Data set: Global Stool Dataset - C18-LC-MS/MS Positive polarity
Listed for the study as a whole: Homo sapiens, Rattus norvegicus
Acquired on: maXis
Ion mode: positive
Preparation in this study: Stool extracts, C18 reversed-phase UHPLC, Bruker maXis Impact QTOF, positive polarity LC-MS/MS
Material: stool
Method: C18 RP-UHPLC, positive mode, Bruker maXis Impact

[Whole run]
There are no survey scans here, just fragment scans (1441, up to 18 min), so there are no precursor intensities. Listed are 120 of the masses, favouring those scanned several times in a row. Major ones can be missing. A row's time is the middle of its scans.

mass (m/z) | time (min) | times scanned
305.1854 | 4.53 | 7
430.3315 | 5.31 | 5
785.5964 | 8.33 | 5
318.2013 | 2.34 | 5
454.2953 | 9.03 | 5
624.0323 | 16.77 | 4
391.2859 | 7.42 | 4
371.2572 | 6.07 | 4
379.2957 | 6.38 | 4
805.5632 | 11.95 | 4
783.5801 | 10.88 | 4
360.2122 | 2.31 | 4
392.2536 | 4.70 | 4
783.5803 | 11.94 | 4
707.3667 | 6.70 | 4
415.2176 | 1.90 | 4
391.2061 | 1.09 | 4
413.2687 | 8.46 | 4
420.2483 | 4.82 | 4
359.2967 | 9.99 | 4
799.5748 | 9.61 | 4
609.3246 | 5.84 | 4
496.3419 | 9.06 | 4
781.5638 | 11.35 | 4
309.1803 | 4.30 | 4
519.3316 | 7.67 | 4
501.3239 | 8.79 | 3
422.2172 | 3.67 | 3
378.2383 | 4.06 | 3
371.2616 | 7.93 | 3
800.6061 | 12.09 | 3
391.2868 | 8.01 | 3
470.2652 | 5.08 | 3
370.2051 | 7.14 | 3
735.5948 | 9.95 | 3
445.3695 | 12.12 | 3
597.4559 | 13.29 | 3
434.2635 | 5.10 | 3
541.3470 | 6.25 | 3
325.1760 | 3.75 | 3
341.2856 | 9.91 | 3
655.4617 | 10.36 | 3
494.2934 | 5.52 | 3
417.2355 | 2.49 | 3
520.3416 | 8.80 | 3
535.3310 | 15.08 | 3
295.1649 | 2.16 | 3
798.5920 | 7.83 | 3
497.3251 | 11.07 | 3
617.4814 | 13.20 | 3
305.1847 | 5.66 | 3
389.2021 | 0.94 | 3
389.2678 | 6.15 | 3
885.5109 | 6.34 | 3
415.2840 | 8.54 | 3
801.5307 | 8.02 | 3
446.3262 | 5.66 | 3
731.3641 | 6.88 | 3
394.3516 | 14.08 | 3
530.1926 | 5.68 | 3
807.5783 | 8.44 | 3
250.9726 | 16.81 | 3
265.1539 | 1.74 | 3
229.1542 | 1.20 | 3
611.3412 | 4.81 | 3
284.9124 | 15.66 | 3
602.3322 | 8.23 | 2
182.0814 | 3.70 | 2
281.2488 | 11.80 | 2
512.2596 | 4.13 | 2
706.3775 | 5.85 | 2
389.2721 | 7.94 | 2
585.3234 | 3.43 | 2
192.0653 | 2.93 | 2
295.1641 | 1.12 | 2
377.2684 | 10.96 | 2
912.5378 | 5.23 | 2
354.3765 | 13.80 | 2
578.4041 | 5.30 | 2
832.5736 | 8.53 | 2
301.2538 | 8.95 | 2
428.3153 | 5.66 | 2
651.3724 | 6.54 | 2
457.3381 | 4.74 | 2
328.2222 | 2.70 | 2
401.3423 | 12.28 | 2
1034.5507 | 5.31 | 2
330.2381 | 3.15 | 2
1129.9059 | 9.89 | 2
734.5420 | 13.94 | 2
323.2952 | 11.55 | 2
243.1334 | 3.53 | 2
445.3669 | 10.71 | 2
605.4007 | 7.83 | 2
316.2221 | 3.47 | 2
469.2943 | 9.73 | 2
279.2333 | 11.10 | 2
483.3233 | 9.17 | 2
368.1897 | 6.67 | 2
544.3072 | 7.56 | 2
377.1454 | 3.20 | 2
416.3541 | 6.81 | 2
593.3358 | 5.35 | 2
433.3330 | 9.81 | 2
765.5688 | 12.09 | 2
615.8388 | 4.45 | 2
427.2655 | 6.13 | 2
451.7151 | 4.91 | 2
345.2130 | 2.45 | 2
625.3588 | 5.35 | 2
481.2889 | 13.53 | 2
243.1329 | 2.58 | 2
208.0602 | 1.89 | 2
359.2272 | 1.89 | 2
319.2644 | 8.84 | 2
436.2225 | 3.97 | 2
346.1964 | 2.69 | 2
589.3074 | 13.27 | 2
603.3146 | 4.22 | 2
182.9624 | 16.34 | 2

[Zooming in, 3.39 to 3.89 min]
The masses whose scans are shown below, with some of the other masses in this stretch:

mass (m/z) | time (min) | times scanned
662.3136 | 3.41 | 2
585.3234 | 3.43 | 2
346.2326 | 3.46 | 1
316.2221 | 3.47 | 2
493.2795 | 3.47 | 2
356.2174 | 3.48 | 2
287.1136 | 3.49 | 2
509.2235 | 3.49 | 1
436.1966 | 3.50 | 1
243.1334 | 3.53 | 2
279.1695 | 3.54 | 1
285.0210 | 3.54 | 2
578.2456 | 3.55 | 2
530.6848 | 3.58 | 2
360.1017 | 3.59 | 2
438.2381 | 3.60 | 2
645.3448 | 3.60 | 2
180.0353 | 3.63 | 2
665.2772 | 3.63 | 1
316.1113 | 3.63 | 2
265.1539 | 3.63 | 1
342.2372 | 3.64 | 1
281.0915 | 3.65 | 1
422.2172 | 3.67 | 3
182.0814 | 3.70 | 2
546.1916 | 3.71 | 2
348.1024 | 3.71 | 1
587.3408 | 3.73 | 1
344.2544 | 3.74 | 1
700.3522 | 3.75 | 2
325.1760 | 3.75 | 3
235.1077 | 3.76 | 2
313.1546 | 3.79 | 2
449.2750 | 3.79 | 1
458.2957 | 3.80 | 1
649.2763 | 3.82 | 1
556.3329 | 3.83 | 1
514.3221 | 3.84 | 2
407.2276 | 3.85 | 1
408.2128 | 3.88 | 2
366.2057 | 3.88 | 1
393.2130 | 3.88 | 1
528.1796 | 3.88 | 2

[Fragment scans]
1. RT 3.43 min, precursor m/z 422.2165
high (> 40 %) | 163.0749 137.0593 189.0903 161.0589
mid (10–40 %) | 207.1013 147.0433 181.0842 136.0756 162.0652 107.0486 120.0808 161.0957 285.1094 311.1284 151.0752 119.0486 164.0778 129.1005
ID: Assigned ions: 163.0749 C10H11O2+, 137.0593 C8H9O2+. Ion formula C22H32NO7+; adduct and structure open.

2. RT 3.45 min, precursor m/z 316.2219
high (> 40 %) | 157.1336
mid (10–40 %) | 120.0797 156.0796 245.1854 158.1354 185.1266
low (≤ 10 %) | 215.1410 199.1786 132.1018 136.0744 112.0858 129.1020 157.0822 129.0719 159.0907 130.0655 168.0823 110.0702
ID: Ion formula probably C15H30N3O4+. A better scan would help confirm this.
Structure candidates for C15H29N3O4 [M+H]+, most likely first:
Leu-Ala-Leu, CC(C)CC(N)C(=O)NC(C)C(=O)NC(CC(C)C)C(=O)O, p=15%
Ala-Leu-Ile, CCC(C)C(NC(=O)C(CC(C)C)NC(=O)C(C)N)C(=O)O, p=8%
Ala-Ile-Ile, CCC(C)C(NC(=O)C(NC(=O)C(C)N)C(C)CC)C(=O)O, p=7%
Ala-Ile-Leu, CCC(C)C(NC(=O)C(C)N)C(=O)NC(CC(C)C)C(=O)O, p=6%
Ala-Leu-Leu, CC(C)CC(NC(=O)C(CC(C)C)NC(=O)C(C)N)C(=O)O, p=6%
something else, p=58%

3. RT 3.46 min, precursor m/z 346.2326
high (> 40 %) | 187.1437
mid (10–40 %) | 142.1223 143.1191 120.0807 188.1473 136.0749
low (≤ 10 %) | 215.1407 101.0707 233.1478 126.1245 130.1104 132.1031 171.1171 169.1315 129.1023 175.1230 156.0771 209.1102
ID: Likely formula C16H31N3O5 ([M+H]+, ion C16H32N3O5+). A better scan would help confirm this.
Structure candidates for C16H31N3O5 [M+H]+, most likely first:
Thr-Ile-Leu, CCC(C)C(NC(=O)C(N)C(C)O)C(=O)NC(CC(C)C)C(=O)O, p=8%
Thr-Ile-Ile, CCC(C)C(NC(=O)C(NC(=O)C(N)C(C)O)C(C)CC)C(=O)O, p=6%
Thr-Leu-Ile, CCC(C)C(NC(=O)C(CC(C)C)NC(=O)C(N)C(C)O)C(=O)O, p=4%
Thr-Leu-Leu, CC(C)CC(NC(=O)C(CC(C)C)NC(=O)C(N)C(C)O)C(=O)O, p=4%
something else, p=78%

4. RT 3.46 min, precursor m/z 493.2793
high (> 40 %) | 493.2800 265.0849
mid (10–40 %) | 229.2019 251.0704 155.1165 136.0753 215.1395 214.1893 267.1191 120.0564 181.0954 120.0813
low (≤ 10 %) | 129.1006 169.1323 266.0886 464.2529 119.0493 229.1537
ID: Assigned ions: 265.0849 C17H13O3+, 229.2019 C11H25N4O+. Likely formula C28H36N4O4 ([M+H]+, ion C28H37N4O4+).
Structure candidates for C28H36N4O4 [M+H]+, most likely first:
O=C1C2c3cc(ccc3OC2c2ccc(O)cc2)C2CC(O)=NCCCN1CCCCNCCCN2, p=27%
O=C1CC2NCCCNCCCCN(CCCN1)C(=O)C=Cc1ccc(O)c(c1)Oc1ccc2cc1, p=15%
O=C1CC2NCCCNCCCCN(CCCN1)C(=O)C1c3c(cccc32)OC1c1ccc(O)cc1, p=14%
something else, p=44%

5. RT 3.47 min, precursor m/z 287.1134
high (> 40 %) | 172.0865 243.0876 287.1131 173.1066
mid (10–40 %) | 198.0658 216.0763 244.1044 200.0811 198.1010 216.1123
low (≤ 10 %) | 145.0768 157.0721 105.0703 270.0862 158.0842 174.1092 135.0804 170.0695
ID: Fragments: 243.0876 C12H11N4O2+, 216.0763 C11H10N3O2+, 200.0811 C11H10N3O+, 198.0658 C11H8N3O+, 173.1066 C11H13N2+, 172.0865 C10H10N3+. Likely 10-(2-hydroxyethyl)-7,8-dimethylbenzo[g]pteridine-2,4-dione, Cc1cc2nc3c(=O)[nH]c(=O)nc-3n(CCO)c2cc1C (C14H14N4O3, [M+H]+). Likely class: Pteridines and derivatives.
Structure candidates for C14H14N4O3 [M+H]+, most likely first:
10-(2-hydroxyethyl)-7,8-dimethylbenzo[g]pteridine-2,4-dione, Cc1cc2nc3c(=O)[nH]c(=O)nc-3n(CCO)c2cc1C, p=76%
something else, p=24%

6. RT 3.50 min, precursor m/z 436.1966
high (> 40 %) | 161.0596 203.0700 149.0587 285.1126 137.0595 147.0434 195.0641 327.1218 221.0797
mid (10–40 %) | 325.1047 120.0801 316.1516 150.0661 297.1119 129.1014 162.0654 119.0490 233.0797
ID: Assigned product ions: 285.1126 C17H17O4+, 203.0700 C12H11O3+, 161.0596 C10H9O2+, 149.0587 C9H9O2+. Ion formula C22H30NO8+; adduct and structure open.

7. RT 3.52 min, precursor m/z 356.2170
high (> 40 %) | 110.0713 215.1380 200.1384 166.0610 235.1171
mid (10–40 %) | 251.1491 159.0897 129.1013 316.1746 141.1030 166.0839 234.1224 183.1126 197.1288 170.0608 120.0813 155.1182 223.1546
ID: No confident formula. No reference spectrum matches.

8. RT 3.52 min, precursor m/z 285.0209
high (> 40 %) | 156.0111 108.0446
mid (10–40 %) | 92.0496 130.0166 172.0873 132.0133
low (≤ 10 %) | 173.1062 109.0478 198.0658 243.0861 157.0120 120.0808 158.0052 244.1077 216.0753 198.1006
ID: Fragments: 156.0111 C6H6NO2S+, 108.0446 C6H6NO+. Likely Sulfachloropyridazine, Nc1ccc(S(=O)(=O)Nc2ccc(Cl)nn2)cc1 (C10H9ClN4O2S, [M+H]+).
Structure candidates for C10H9ClN4O2S [M+H]+, most likely first:
Sulfachloropyridazine, Nc1ccc(S(=O)(=O)Nc2ccc(Cl)nn2)cc1, p=87%
Sulfaclozine, Nc1ccc(S(=O)(=O)Nc2cncc(Cl)n2)cc1, p=4%
something else, p=9%

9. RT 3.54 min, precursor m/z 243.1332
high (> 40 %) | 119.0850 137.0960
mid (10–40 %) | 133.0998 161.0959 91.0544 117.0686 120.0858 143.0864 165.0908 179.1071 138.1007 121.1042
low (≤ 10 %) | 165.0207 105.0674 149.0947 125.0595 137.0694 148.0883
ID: Ion formula probably C11H19N2O4+. This spectrum alone may not be enough to confirm it.

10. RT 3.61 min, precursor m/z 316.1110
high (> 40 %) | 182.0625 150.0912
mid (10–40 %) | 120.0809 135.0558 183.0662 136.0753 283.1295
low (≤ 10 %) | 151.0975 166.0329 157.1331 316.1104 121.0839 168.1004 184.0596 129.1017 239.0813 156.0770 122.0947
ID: Assigned product ions: 150.0912 C9H12NO+, 136.0753 C8H10NO+, 135.0558 C7H7N2O+, 120.0809 C8H10N+. Likely 5-O-Desmethyl Omeprazole Sulfide, COc1c(C)cnc(CSc2nc3ccc(O)cc3[nH]2)c1C (C16H17N3O2S, [M+H]+). Likely class: Benzimidazoles.
Structure candidates for C16H17N3O2S [M+H]+, most likely first:
5-O-Desmethyl Omeprazole Sulfide, COc1c(C)cnc(CSc2nc3ccc(O)cc3[nH]2)c1C, p=75%
something else, p=25%

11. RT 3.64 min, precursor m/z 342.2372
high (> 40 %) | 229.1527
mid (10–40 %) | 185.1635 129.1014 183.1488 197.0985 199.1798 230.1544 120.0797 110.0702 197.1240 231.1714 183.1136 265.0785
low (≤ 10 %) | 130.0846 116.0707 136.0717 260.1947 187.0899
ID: [M+H]+ of C17H31N3O4; a weak lead is diprotin A, CCC(C)C(N)C(=O)N1CCCC1C(=O)NC(C(=O)O)C(C)CC or something close to it. A better scan would help confirm this.
Structure candidates for C17H31N3O4 [M+H]+, most likely first:
diprotin A, CCC(C)C(N)C(=O)N1CCCC1C(=O)NC(C(=O)O)C(C)CC, p=32%
something else, p=68%

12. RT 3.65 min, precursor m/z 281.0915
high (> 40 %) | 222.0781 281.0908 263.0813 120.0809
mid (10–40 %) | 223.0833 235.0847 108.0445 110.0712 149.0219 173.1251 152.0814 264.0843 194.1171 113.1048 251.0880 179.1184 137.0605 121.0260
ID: Mass differences fit H2O to 263.0813, CH2O2 to 235.0847. Likely formula C16H12N2O3 ([M+H]+, ion C16H13N2O3+). A better scan would help confirm this.

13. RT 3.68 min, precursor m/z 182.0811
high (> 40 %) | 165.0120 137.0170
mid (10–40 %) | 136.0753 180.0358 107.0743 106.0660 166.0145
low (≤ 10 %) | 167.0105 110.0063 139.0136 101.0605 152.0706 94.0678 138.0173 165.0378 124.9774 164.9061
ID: Mass differences fit CH2O2 to 136.0753. Peaks explained: 152.0706 C8H10NO2+, 136.0753 C8H10NO+, 106.0660 C7H8N+, 101.0605 C5H9O2+. Ion formula probably C9H12NO3+. Some main peaks are unassigned, so the spectrum may be mixed.

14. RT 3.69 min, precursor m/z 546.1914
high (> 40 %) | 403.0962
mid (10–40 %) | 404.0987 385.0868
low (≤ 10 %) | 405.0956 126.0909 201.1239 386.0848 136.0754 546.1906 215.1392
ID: Ranked ion formulas (unconfirmed): C26H32N3O8S+, score 0.13. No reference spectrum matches.

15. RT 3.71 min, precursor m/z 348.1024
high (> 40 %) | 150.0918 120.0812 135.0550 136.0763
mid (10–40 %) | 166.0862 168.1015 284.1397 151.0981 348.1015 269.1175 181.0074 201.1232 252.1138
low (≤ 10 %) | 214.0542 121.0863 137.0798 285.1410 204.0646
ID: Assigned product ions: 168.1015 C9H14NO2+, 166.0862 C9H12NO2+, 150.0918 C9H12NO+, 136.0763 C8H10NO+, 135.0550 C7H7N2O+, 120.0812 C8H10N+. Likely COc1c(C)cnc(CS(=O)(=O)c2nc3ccc(O)cc3[nH]2)c1C (C16H17N3O4S, [M+H]+). Likely class: Benzimidazoles.
Structure candidates for C16H17N3O4S [M+H]+, most likely first:
COc1c(C)cnc(CS(=O)(=O)c2nc3ccc(O)cc3[nH]2)c1C, p=76%
something else, p=24%

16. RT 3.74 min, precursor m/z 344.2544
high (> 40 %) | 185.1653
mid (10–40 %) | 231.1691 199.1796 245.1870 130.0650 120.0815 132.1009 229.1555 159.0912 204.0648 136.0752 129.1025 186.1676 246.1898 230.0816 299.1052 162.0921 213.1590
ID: Fragment formulas: 245.1870 C12H25N2O3+, 231.1691 C11H23N2O3+, 199.1796 C11H23N2O+, 185.1653 C10H21N2O+, 130.0650 C9H8N+, 120.0815 C8H10N+. Ion formula probably C17H34N3O4+.
Structure candidates for C17H33N3O4 [M+H]+, most likely first:
Val-Ile-Ile, CCC(C)C(NC(=O)C(NC(=O)C(N)C(C)C)C(C)CC)C(=O)O, p=19%
Ile-Val-Ile, CCC(C)C(N)C(=O)NC(C(=O)NC(C(=O)O)C(C)CC)C(C)C, p=4%
Val-Ile-Leu, CCC(C)C(NC(=O)C(N)C(C)C)C(=O)NC(CC(C)C)C(=O)O, p=4%
Leu-Val-Ile, CCC(C)C(NC(=O)C(NC(=O)C(N)CC(C)C)C(C)C)C(=O)O, p=4%
Ile-Ile-Val, CCC(C)C(N)C(=O)NC(C(=O)NC(C(=O)O)C(C)C)C(C)CC, p=4%
something else, p=65%

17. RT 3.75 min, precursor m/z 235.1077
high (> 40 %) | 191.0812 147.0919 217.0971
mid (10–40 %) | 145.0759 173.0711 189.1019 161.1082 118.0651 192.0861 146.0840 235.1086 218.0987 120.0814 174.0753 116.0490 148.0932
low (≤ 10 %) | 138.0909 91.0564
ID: Mass differences fit H2O to 217.0971, CH2O2 to 189.1019, C2H2O3 to 161.1082. Fragment formulas: 217.0971 C12H13N2O2+, 191.0812 C10H11N2O2+, 147.0919 C9H11N2+, 145.0759 C9H9N2+. Tentatively 4-(2-hydroxyethyl)-6,7-dimethyl-1H-quinoxaline-2,3-dione, Cc1cc2[nH]c(=O)c(=O)n(CCO)c2cc1C (C12H14N2O3, [M+H]+).
Structure candidates for C12H14N2O3 [M+H]+, most likely first:
4-(2-hydroxyethyl)-6,7-dimethyl-1H-quinoxaline-2,3-dione, Cc1cc2[nH]c(=O)c(=O)n(CCO)c2cc1C, p=56%
something else, p=44%

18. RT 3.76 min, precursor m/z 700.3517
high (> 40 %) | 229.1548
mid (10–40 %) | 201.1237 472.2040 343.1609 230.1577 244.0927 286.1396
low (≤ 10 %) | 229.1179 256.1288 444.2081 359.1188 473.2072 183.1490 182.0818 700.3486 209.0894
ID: Fragment formulas: 229.1548 C11H21N2O3+, 201.1237 C9H17N2O3+. Ion formula probably C30H50N7O12+.

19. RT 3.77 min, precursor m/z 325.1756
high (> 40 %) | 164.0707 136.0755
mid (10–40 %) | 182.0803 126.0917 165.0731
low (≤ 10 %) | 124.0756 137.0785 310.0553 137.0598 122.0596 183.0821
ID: Ion formula probably C16H25N2O5+. This spectrum alone may not be enough to confirm it.

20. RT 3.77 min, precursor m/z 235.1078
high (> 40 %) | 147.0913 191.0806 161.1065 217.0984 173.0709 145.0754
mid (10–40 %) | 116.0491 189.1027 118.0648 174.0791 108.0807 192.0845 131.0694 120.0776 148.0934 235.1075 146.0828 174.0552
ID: Mass differences fit H2O to 217.0984, CH2O2 to 189.1027, C2H2O3 to 161.1065. Fragments: 191.0806 C10H11N2O2+, 161.1065 C10H13N2+, 147.0913 C9H11N2+. Tentatively 4-(2-hydroxyethyl)-6,7-dimethyl-1H-quinoxaline-2,3-dione, Cc1cc2[nH]c(=O)c(=O)n(CCO)c2cc1C (C12H14N2O3, [M+H]+).
Structure candidates for C12H14N2O3 [M+H]+, most likely first:
4-(2-hydroxyethyl)-6,7-dimethyl-1H-quinoxaline-2,3-dione, Cc1cc2[nH]c(=O)c(=O)n(CCO)c2cc1C, p=55%
something else, p=45%

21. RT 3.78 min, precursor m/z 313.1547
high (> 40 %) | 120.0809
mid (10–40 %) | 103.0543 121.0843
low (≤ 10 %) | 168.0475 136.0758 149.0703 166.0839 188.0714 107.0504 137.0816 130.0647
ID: Fragment formulas: 136.0758 C8H10NO+, 120.0809 C8H10N+, 103.0543 C8H7+. [M+H]+ of C18H20N2O3; probably Phe-Phe, NC(Cc1ccccc1)C(=O)NC(Cc1ccccc1)C(=O)O or a near isomer. Likely class: Carboxylic acids and derivatives.

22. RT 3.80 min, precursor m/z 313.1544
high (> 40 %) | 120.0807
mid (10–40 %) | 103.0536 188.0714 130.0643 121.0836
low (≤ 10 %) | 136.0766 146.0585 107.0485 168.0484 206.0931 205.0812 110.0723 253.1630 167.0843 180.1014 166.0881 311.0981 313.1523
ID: Fragment formulas: 188.0714 C11H10NO2+, 130.0643 C9H8N+, 120.0807 C8H10N+, 103.0536 C8H7+. Likely formula C18H20N2O3 ([M+H]+, ion C18H21N2O3+). Likely class: Carboxylic acids and derivatives.
Structure candidates for C18H20N2O3 [M+H]+, most likely first:
Phe-Phe, NC(Cc1ccccc1)C(=O)NC(Cc1ccccc1)C(=O)O, p=36%
Cc1ccc(NC(=O)NC(Cc2ccccc2)C(=O)O)cc1C, p=4%
something else, p=60%

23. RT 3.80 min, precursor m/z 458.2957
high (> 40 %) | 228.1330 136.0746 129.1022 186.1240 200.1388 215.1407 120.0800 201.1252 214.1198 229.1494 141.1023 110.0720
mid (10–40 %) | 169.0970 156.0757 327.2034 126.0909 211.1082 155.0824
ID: Ion formula probably C24H41N3NaO4+. This ion alone may not settle the call.

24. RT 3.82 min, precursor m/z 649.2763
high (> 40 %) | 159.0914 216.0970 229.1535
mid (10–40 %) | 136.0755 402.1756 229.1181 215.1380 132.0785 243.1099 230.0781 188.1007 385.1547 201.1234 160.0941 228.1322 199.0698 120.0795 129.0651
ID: No confident formula. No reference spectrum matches.

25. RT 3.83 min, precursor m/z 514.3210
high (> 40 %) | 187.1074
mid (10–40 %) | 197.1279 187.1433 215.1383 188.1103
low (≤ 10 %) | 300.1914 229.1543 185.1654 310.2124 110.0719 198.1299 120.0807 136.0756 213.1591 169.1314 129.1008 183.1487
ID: Assigned ions: 215.1383 C10H19N2O3+, 197.1279 C10H17N2O2+, 187.1433 C9H19N2O2+, 187.1074 C8H15N2O3+. Likely formula C24H43N5O7 ([M+H]+, ion C24H44N5O7+).

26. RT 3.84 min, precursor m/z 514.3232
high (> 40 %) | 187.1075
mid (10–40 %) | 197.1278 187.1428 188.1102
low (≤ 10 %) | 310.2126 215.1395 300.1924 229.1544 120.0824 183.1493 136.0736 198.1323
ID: Peaks explained: 197.1278 C10H17N2O2+, 187.1075 C8H15N2O3+. Likely formula C24H43N5O7 ([M+H]+, ion C24H44N5O7+).

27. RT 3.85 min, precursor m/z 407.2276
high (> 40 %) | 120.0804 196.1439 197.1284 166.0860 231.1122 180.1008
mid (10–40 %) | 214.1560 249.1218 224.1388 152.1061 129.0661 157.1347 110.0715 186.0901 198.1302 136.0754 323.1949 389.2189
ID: Mass differences fit H2O to 389.2189. Ion formula probably C20H31N4O5+. This ion alone may not settle the call.

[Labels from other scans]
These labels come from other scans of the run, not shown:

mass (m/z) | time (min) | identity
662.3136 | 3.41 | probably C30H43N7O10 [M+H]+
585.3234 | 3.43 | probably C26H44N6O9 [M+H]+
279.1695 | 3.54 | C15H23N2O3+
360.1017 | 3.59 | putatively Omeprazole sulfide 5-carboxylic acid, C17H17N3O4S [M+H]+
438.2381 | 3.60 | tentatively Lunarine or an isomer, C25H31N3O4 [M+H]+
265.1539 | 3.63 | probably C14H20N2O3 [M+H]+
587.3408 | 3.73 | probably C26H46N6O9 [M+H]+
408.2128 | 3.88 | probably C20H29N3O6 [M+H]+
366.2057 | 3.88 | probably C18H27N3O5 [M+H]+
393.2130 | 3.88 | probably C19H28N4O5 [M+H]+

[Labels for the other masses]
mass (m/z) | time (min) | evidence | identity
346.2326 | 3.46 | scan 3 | probably C16H31N3O5 [M+H]+
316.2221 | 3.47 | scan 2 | tentatively C15H30N3O4+
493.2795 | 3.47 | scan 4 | probably C28H36N4O4 [M+H]+
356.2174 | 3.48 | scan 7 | unlabelled
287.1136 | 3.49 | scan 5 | likely 10-(2-hydroxyethyl)-7,8-dimethylbenzo[g]pteridine-2,4-dione, C14H14N4O3 [M+H]+
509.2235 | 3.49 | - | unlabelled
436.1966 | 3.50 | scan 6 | C22H30NO8+
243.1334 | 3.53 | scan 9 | tentatively C11H19N2O4+
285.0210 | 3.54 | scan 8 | likely Sulfachloropyridazine, C10H9ClN4O2S [M+H]+, often an added standard
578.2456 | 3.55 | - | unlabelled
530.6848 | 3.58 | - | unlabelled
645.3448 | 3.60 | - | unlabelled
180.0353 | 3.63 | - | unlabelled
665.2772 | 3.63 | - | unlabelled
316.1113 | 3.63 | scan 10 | likely 5-O-Desmethyl Omeprazole Sulfide, C16H17N3O2S [M+H]+
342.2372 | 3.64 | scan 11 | tentatively diprotin A or an isomer, C17H31N3O4 [M+H]+
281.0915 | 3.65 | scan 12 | probably C16H12N2O3 [M+H]+
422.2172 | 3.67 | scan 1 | C22H32NO7+
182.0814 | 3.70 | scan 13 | tentatively C9H12NO3+ (the spectrum may be mixed)
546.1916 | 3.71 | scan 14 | unlabelled
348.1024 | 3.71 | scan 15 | likely COc1c(C)cnc(CS(=O)(=O)c2nc3ccc(O)cc3[nH]2)c1C, C16H17N3O4S [M+H]+
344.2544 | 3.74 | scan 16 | tentatively C17H34N3O4+
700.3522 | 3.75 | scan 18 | tentatively C30H50N7O12+
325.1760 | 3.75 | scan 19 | tentatively C16H25N2O5+
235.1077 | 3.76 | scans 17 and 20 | tentatively 4-(2-hydroxyethyl)-6,7-dimethyl-1H-quinoxaline-2,3-dione, C12H14N2O3 [M+H]+
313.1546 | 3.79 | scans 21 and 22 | likely Phe-Phe or an isomer, C18H20N2O3 [M+H]+
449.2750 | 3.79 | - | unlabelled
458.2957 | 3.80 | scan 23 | tentatively C24H41N3NaO4+
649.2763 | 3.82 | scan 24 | unlabelled
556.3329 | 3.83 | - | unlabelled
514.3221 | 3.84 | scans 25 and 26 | probably C24H43N5O7 [M+H]+
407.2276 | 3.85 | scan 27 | tentatively C20H31N4O5+
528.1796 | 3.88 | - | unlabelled